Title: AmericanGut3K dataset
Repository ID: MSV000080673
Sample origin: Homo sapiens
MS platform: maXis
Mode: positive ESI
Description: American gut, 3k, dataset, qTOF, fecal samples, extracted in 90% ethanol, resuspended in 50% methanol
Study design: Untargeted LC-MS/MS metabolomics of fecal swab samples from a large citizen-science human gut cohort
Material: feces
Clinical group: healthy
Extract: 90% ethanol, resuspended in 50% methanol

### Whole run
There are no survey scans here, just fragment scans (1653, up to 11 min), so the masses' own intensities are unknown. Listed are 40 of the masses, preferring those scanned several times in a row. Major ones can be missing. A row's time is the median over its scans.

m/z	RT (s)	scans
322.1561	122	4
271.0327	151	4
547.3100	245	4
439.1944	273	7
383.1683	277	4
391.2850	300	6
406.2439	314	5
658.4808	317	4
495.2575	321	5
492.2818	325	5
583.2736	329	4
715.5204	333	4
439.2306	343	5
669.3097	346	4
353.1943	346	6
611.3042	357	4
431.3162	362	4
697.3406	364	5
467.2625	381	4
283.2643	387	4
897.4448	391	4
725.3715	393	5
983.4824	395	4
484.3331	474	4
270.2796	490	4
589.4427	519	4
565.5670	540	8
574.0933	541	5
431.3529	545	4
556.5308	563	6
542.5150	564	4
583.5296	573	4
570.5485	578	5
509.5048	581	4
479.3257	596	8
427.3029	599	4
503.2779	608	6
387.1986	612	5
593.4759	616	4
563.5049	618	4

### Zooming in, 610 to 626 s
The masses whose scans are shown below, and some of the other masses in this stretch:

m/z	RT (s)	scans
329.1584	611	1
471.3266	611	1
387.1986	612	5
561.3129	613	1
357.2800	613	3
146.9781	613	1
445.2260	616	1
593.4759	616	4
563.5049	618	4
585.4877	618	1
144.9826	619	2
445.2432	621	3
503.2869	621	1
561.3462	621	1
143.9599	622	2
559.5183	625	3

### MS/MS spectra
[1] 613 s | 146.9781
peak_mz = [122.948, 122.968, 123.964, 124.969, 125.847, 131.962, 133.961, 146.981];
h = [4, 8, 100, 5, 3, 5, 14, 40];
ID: Reads as inorganic or metal-containing ion. (p = 0.80)

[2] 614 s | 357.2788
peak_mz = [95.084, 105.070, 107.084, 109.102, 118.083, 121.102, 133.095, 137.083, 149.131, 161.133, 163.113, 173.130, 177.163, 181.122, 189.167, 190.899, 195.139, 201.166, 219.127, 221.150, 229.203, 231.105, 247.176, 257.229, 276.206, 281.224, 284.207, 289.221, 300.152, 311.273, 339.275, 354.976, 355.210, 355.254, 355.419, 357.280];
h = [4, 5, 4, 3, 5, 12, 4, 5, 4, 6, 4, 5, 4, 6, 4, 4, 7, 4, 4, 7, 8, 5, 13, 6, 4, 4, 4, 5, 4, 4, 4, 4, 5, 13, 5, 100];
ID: Tentative composition C24H37O2+.

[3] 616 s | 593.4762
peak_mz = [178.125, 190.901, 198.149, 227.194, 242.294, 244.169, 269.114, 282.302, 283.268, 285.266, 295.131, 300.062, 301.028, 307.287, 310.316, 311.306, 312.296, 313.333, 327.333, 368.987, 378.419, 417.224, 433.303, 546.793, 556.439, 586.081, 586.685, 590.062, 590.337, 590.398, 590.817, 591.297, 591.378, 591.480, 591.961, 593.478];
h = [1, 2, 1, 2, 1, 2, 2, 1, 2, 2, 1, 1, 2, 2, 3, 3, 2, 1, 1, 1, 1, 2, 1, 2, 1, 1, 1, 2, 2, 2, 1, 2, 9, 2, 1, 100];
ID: Tentative composition C36H65O6+. This scan alone may not settle the call.

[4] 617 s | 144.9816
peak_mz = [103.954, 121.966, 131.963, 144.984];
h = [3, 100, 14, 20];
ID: Reads as inorganic or metal-containing ion. (p = 0.80)

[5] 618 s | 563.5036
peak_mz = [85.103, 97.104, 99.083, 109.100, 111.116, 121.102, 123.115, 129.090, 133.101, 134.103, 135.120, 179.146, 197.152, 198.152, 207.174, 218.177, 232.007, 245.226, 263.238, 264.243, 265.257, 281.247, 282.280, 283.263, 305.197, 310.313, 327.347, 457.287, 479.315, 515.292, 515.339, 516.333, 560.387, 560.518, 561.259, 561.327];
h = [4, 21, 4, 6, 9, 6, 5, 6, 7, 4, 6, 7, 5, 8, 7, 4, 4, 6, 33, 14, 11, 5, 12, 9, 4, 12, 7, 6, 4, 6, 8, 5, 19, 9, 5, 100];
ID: Tentative composition C36H67O4+. Much of the strong signal is not assigned to this ion.

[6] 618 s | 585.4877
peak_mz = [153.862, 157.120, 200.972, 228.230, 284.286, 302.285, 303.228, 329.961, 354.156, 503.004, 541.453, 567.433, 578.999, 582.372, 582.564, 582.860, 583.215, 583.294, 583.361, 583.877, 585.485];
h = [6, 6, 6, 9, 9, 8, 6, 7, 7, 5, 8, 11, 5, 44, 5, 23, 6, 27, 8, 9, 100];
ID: Tentative composition C36H66NaO4+. This ion alone may not settle the call. Much of the strong signal is not assigned to this ion.

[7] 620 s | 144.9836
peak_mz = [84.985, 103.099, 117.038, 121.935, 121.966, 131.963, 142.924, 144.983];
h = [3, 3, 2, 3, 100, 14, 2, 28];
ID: Reads as inorganic or metal-containing ion. (p = 0.80)

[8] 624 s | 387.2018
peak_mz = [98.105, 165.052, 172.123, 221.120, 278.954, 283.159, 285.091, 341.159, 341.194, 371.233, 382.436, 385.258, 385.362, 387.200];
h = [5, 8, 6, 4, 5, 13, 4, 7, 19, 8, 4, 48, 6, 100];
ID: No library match. No formula scored well. Precursor loses CH2O2 to 341.194, C2H6O to 341.159.

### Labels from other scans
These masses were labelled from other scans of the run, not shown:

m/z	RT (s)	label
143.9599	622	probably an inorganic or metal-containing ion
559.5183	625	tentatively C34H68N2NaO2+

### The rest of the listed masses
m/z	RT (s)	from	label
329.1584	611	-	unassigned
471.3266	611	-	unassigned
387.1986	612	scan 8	unassigned
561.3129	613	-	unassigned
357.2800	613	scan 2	tentatively C24H37O2+
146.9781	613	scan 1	probably an inorganic or metal-containing ion
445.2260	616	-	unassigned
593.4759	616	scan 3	tentatively C36H65O6+
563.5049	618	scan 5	tentatively C36H67O4+ (the spectrum may be mixed)
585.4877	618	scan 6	tentatively C36H66NaO4+ (the spectrum may be mixed)
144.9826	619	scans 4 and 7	probably an inorganic or metal-containing ion
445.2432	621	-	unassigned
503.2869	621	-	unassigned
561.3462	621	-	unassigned